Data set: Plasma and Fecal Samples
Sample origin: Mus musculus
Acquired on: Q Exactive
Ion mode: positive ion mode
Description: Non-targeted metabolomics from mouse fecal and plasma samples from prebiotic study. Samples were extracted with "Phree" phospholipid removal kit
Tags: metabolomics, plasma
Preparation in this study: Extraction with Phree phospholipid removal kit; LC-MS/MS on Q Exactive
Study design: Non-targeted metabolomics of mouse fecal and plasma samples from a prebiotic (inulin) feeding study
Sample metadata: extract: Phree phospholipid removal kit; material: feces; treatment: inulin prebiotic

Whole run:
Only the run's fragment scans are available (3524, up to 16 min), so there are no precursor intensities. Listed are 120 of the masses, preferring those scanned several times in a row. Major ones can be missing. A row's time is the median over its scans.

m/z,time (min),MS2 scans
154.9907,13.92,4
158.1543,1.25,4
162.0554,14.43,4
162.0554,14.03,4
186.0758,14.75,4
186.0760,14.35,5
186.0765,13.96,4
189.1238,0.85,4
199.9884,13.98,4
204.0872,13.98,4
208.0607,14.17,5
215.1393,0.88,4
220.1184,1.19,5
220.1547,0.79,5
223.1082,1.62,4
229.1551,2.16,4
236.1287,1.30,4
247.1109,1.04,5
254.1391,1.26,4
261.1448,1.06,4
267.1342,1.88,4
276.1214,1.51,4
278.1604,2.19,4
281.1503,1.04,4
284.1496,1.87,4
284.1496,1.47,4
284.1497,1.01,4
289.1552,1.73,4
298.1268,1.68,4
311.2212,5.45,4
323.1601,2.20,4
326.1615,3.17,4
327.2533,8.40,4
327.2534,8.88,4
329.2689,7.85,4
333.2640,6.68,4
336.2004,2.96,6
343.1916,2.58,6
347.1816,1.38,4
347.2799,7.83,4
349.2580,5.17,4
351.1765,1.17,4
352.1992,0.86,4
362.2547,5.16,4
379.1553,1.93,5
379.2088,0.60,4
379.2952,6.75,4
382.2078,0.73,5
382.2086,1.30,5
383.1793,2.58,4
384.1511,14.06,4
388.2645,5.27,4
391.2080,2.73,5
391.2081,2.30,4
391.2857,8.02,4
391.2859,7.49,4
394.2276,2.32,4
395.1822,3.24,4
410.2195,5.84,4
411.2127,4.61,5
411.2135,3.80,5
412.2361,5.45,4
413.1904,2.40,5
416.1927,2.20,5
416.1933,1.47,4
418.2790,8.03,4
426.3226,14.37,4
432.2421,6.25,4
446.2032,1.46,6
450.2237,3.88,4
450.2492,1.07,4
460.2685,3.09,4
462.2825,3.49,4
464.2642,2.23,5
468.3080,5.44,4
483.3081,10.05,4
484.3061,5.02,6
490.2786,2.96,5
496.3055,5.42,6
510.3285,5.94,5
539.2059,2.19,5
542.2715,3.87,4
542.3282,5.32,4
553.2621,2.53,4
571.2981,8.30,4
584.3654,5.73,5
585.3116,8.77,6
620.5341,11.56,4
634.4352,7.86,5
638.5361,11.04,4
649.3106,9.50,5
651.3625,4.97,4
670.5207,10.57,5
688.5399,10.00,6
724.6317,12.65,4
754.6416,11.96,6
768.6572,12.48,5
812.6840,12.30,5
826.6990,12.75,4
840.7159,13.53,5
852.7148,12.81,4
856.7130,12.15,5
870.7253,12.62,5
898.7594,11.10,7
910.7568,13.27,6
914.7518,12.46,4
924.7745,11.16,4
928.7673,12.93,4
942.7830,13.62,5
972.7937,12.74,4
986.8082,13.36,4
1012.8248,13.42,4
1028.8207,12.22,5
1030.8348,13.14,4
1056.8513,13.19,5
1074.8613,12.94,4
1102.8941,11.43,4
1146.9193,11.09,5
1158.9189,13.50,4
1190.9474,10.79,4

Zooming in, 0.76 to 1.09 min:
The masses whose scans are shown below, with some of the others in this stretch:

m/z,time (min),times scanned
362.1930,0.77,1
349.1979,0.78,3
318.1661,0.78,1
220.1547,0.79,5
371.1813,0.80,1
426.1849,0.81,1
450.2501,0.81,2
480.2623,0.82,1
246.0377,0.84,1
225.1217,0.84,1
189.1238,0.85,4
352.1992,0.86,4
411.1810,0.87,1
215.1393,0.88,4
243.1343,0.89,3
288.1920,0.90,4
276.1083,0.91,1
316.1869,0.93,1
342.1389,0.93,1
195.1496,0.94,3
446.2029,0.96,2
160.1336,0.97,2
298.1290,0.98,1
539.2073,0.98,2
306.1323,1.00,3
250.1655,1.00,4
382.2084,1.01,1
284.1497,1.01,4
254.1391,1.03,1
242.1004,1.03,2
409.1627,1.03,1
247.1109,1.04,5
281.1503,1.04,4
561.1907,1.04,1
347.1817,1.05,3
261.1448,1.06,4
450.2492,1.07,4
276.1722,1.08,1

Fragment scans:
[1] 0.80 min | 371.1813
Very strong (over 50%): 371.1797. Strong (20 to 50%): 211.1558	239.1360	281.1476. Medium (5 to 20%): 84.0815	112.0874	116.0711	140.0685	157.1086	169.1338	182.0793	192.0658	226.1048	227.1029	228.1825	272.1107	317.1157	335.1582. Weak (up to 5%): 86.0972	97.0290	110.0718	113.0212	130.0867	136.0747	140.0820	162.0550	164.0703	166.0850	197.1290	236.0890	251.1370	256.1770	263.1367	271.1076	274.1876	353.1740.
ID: By mass alone: 157.1086 C6H13N4O+, 140.0820 C6H10N3O+, 130.0867 C6H12NO2+, 116.0711 C5H10NO2+, 97.0290 C5H5O2+, 86.0972 C5H12N+, 84.0815 C5H10N+.

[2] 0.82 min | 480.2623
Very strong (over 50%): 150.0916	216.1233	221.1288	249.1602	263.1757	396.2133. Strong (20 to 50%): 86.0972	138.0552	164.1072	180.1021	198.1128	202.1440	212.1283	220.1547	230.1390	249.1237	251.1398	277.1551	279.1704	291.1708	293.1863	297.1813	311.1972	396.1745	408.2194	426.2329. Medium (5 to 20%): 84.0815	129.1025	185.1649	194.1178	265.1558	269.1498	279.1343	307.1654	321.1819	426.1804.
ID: Losses from the precursor: 3 H2O to 426.2329. By mass alone: 86.0972 C5H12N+, 84.0815 C5H10N+.

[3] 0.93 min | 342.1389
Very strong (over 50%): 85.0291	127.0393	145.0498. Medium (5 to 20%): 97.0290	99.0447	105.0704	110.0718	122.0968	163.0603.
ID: Likely formula C12H20O10 ([M+NH4]+, ion C12H24NO10+). Confidence 0.99.
Chance of each structure for C12H20O10 [M+NH4]+: 11% bis-fructose 2',1:2,1'-dianhydride, OCC1OC2(COC3(CO2)OC(CO)C(O)C3O)C(O)C1O; 10% OCC1OC(O)C(O)C(O)C1OC1OC2COC(C2O)C1O; 10% OCC1OC2OCC3(OCC(O)C(O)C3O)OC2C(O)C1O; 10% OCC1OC2OC3C(OC(CO)C(O)C3O)OC2C(O)C1O; 9% OCC1OC2OCC3(OC(CO)C(O)C3O)OC2C(O)C1O; 50% something else
Fragment ions: 85.0291 = C4H5O2+; 97.0290 = C5H5O2+; 99.0447 = C5H7O2+; 105.0704 = C8H9+; 127.0393 = C6H7O3+; 145.0498 = C6H9O4+; 163.0603 = C6H11O5+

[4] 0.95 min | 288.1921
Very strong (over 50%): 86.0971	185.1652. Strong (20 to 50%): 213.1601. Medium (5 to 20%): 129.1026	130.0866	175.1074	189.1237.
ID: Likely formula C13H25N3O4 ([M+H]+, ion C13H26N3O4+). Confidence 1.00. Likely class: Polypeptides.
Fragment ions: 86.0971 = C5H12N+; 129.1026 = C6H13N2O+; 130.0866 = C6H12NO2+; 175.1074 = C7H15N2O3+; 185.1652 = C10H21N2O+; 189.1237 = C8H17N2O3+; 213.1601 = C11H21N2O2+

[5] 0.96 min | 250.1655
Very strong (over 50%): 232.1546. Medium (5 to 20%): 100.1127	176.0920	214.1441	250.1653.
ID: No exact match. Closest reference: *NC(C=O)C(O)C(O)C(O)CO with * = one 10:1 alkyl chain ([M+H]+ 318.2275), shifted by -68.0626 (-C5H8). Likely C11H23NO5, observed as [M+H]+. The scaffold is a hypothesis.
Fragment ions: 100.1127 = C6H14N+; 176.0920 = C7H14NO4+; 214.1441 = C11H20NO3+; 232.1546 = C11H22NO4+; 250.1653 = C11H24NO5+ (precursor)

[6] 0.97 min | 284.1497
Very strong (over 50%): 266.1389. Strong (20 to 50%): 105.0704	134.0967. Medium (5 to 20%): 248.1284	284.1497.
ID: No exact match. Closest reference: a known compound, OCC(O)C(O)C(O)C(CO)NCCc1ccccc1 ([M+H]+ 286.1649), shifted by -2.0157 (-H2). So [M+H]+ of C14H21NO5. Likely change: two fewer hydrogens (one more ring or double bond).
Fragment ions: 105.0704 = C8H9+; 134.0967 = C9H12N+; 248.1284 = C14H18NO3+; 266.1389 = C14H20NO4+; 284.1497 = C14H22NO5+ (precursor)

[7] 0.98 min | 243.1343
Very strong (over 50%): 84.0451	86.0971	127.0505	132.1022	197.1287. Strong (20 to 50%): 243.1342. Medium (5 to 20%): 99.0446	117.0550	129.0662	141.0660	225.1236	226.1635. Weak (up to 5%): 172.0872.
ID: Ion formula C11H19N2O4+; adduct and structure open. Confidence 1.00. Likely class: Carboxylic acids and derivatives.
Fragment ions: 84.0451 = C4H6NO+; 86.0971 = C5H12N+; 99.0446 = C5H7O2+; 117.0550 = C5H9O3+; 127.0505 = C5H7N2O2+; 129.0662 = C5H9N2O2+; 132.1022 = C6H14NO2+; 141.0660 = C6H9N2O2+; 197.1287 = C10H17N2O2+; 225.1236 = C11H17N2O3+; 243.1342 = C11H19N2O4+ (precursor)

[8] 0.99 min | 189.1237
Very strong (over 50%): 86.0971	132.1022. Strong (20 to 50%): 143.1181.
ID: Ion formula C8H17N2O3+; adduct and structure open. Confidence 1.00. Likely class: Carboxylic acids and derivatives.
Fragment ions: 86.0971 = C5H12N+; 132.1022 = C6H14NO2+; 143.1181 = C7H15N2O+

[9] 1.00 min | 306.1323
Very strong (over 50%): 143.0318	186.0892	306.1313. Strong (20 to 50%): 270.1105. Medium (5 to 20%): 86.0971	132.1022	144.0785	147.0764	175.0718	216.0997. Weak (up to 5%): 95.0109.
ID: Elutes with scan 6, and together they fit one molecule, C14H21NO5, as [M+H]+ there and [M+Na]+ here. So this ion is probably C14H21NNaO5+.
Chance of each structure for C14H21NO5 [M+Na]+: 17% 3,4,5,6-tetrahydroxy-2-(2-phenylethylamino)hexanal, O=CC(NCCc1ccccc1)C(O)C(O)C(O)CO; 83% something else
Fragment ions: 86.0971 = C5H12N+; 95.0109 = C3H4NaO2+; 132.1022 = C6H14NO2+; 143.0318 = C4H8NaO4+; 144.0785 = C8H11NNa+; 186.0892 = C10H13NNaO+; 216.0997 = C11H15NNaO2+; 306.1313 = C14H21NNaO5+ (precursor)

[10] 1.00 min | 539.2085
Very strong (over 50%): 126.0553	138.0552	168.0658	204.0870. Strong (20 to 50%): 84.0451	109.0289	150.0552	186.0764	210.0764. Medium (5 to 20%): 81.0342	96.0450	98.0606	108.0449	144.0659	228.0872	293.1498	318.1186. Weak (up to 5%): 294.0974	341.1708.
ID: Formula C21H34N2O14, ion [M+H]+. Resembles (NAG)(DAM)-None (CC(=O)NC1C(OC2C(COC(C)=O)OC(O)C(NC(C)=O)C2OC(C)C(=O)O)OC(CO)C(O)C1O) but not peak for peak; possibly an isomer. (Organooxygen compounds).
Fragment ions: 84.0451 = C4H6NO+; 108.0449 = C6H6NO+; 109.0289 = C6H5O2+; 126.0553 = C6H8NO2+; 138.0552 = C7H8NO2+; 144.0659 = C6H10NO3+; 150.0552 = C8H8NO2+; 168.0658 = C8H10NO3+; 186.0764 = C8H12NO4+; 204.0870 = C8H14NO5+; 210.0764 = C10H12NO4+

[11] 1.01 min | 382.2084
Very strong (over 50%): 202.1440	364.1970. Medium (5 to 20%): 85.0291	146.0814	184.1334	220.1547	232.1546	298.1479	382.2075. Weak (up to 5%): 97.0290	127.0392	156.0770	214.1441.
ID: Likely formula C16H31NO9 ([M+H]+, ion C16H32NO9+). Confidence 0.94. Likely class: Organooxygen compounds.
Fragment ions: 85.0291 = C4H5O2+; 97.0290 = C5H5O2+; 127.0392 = C6H7O3+; 146.0814 = C6H12NO3+; 184.1334 = C10H18NO2+; 202.1440 = C10H20NO3+; 214.1441 = C11H20NO3+; 220.1547 = C10H22NO4+; 232.1546 = C11H22NO4+; 364.1970 = C16H30NO8+; 382.2075 = C16H32NO9+ (precursor)

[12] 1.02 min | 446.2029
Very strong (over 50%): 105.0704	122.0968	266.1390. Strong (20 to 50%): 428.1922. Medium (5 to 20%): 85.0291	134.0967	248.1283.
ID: Ion formula C20H32NO10+; adduct and structure open. Confidence 0.94.
Fragment ions: 85.0291 = C4H5O2+; 105.0704 = C8H9+; 122.0968 = C8H12N+; 134.0967 = C9H12N+; 248.1283 = C14H18NO3+; 266.1390 = C14H20NO4+; 428.1922 = C20H30NO9+

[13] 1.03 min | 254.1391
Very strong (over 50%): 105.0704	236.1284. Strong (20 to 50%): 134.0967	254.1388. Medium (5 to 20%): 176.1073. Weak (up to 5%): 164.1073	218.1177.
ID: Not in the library, but it fragments like a known compound (OCC(O)C(O)C(O)CNCCc1ccccc1) offset by -2.0157 = -H2. Formula C13H19NO4, [M+H]+. Probably two fewer hydrogens (one more ring or double bond); the site is not known.
Fragment ions: 105.0704 = C8H9+; 134.0967 = C9H12N+; 164.1073 = C10H14NO+; 218.1177 = C13H16NO2+; 236.1284 = C13H18NO3+; 254.1388 = C13H20NO4+ (precursor)

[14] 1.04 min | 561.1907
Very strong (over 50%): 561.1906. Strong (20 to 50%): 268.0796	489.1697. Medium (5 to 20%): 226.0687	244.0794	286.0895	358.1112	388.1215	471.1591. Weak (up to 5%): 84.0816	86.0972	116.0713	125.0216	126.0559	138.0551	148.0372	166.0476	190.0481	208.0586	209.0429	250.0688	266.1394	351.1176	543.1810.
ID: Comes out with scan 10, and the two masses fit one molecule, C21H34N2O14, as [M+H]+ there and [M+Na]+ here. (NAG)(DAM)-None, CC(=O)NC1C(OC2C(COC(C)=O)OC(O)C(NC(C)=O)C2OC(C)C(=O)O)OC(CO)C(O)C1O or a close isomer (C21H34N2O14, [M+Na]+). Confidence 0.90. Likely class: Organooxygen compounds.
Chance of each structure for C21H34N2O14 [M+Na]+: 48% (NAG)(DAM)-None, CC(=O)NC1C(OC2C(COC(C)=O)OC(O)C(NC(C)=O)C2OC(C)C(=O)O)OC(CO)C(O)C1O; 7% (DAG)(NAM)-None, CC(=O)NC1C(OC2C(CO)OC(O)C(NC(C)=O)C2OC(C)C(=O)O)OC(COC(C)=O)C(O)C1O; 45% something else
Fragment ions: 84.0816 = C5H10N+; 86.0972 = C5H12N+; 116.0713 = C5H10NO2+; 125.0216 = C4H6NaO3+; 126.0559 = C6H8NO2+; 138.0551 = C7H8NO2+; 148.0372 = C6H7NNaO2+; 166.0476 = C6H9NNaO3+; 190.0481 = C8H9NNaO3+; 208.0586 = C8H11NNaO4+; 209.0429 = C8H10NaO5+; 226.0687 = C8H13NNaO5+; 244.0794 = C8H15NNaO6+; 250.0688 = C10H13NNaO5+; 266.1394 = C14H20NO4+; 268.0796 = C10H15NNaO6+; 286.0895 = C10H17NNaO7+; 351.1176 = C14H20N2NaO7+; 358.1112 = C13H21NNaO9+; 388.1215 = C14H23NNaO10+; 471.1591 = C18H28N2NaO11+; 489.1697 = C18H30N2NaO12+; 543.1810 = C21H32N2NaO13+; 561.1906 = C21H34N2NaO14+ (precursor)

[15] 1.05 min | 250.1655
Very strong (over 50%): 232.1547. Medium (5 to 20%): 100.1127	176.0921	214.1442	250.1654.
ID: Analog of *NC(C=O)C(O)C(O)C(O)CO with * = one 10:1 alkyl chain; mass difference -68.0626, -C5H8. Formula C11H23NO5, [M+H]+. Treat the relationship as a lead only.
Fragment ions: 100.1127 = C6H14N+; 176.0921 = C7H14NO4+; 214.1442 = C11H20NO3+; 232.1547 = C11H22NO4+; 250.1654 = C11H24NO5+ (precursor)

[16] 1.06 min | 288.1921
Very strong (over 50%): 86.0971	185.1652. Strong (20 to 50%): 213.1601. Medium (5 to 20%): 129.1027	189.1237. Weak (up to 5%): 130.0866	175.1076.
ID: Likely formula C13H25N3O4 ([M+H]+, ion C13H26N3O4+). Confidence 1.00. Likely class: Polypeptides.
Fragment ions: 86.0971 = C5H12N+; 129.1027 = C6H13N2O+; 130.0866 = C6H12NO2+; 175.1076 = C7H15N2O3+; 185.1652 = C10H21N2O+; 189.1237 = C8H17N2O3+; 213.1601 = C11H21N2O2+

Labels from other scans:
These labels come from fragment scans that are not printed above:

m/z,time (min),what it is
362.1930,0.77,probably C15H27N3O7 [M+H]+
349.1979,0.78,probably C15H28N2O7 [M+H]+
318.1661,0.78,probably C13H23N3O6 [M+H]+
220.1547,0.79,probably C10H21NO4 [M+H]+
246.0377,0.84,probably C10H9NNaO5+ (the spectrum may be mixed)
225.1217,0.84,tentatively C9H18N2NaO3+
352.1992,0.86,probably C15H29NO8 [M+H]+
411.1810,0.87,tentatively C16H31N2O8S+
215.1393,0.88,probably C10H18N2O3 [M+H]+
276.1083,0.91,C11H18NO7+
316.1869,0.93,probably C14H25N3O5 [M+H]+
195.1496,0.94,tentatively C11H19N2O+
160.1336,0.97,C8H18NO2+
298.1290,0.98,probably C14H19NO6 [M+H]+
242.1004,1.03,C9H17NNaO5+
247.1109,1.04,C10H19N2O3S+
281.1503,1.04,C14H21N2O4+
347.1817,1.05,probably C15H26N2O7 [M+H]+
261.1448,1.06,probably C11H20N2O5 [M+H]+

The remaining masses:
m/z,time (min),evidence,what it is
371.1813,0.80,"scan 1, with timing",probably [M+Na]+ of the molecule that gives 349.1979 (C15H28N2O7)
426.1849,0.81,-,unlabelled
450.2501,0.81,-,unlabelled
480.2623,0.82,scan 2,unlabelled
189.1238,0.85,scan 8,C8H17N2O3+
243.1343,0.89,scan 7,C11H19N2O4+
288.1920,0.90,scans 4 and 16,probably C13H25N3O4 [M+H]+
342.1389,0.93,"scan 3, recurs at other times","probably C12H20O10 [M+NH4]+ (perhaps background, or a peak's tail)"
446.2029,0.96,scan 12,C20H32NO10+
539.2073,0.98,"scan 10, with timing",probably [M+H]+ of the molecule that gives 561.1907 ((NAG)(DAM)-None or an isomer)
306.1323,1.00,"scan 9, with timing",probably [M+Na]+ of the molecule that gives 284.1497 (C14H21NO5)
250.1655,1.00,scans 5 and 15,probably C11H23NO5 [M+H]+
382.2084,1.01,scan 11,probably C16H31NO9 [M+H]+
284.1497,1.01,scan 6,probably C14H21NO5 [M+H]+
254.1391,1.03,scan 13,probably C13H19NO4 [M+H]+
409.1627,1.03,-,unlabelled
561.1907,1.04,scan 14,"(NAG)(DAM)-None or an isomer, C21H34N2O14 [M+Na]+"
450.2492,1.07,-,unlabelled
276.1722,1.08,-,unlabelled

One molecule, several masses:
- At 0.78 min, 2 masses probably come from one molecule, C15H28N2O7: 349.1979 [M+H]+ and 371.1813 [M+Na]+.
- At 1.01 min, 2 masses probably come from one molecule, C14H21NO5: 284.1497 [M+H]+ and 306.1323 [M+Na]+.
- At 1.04 min, 2 masses probably come from one molecule, (NAG)(DAM)-None or an isomer (C21H34N2O14): 561.1907 [M+Na]+ and 539.2073 [M+H]+.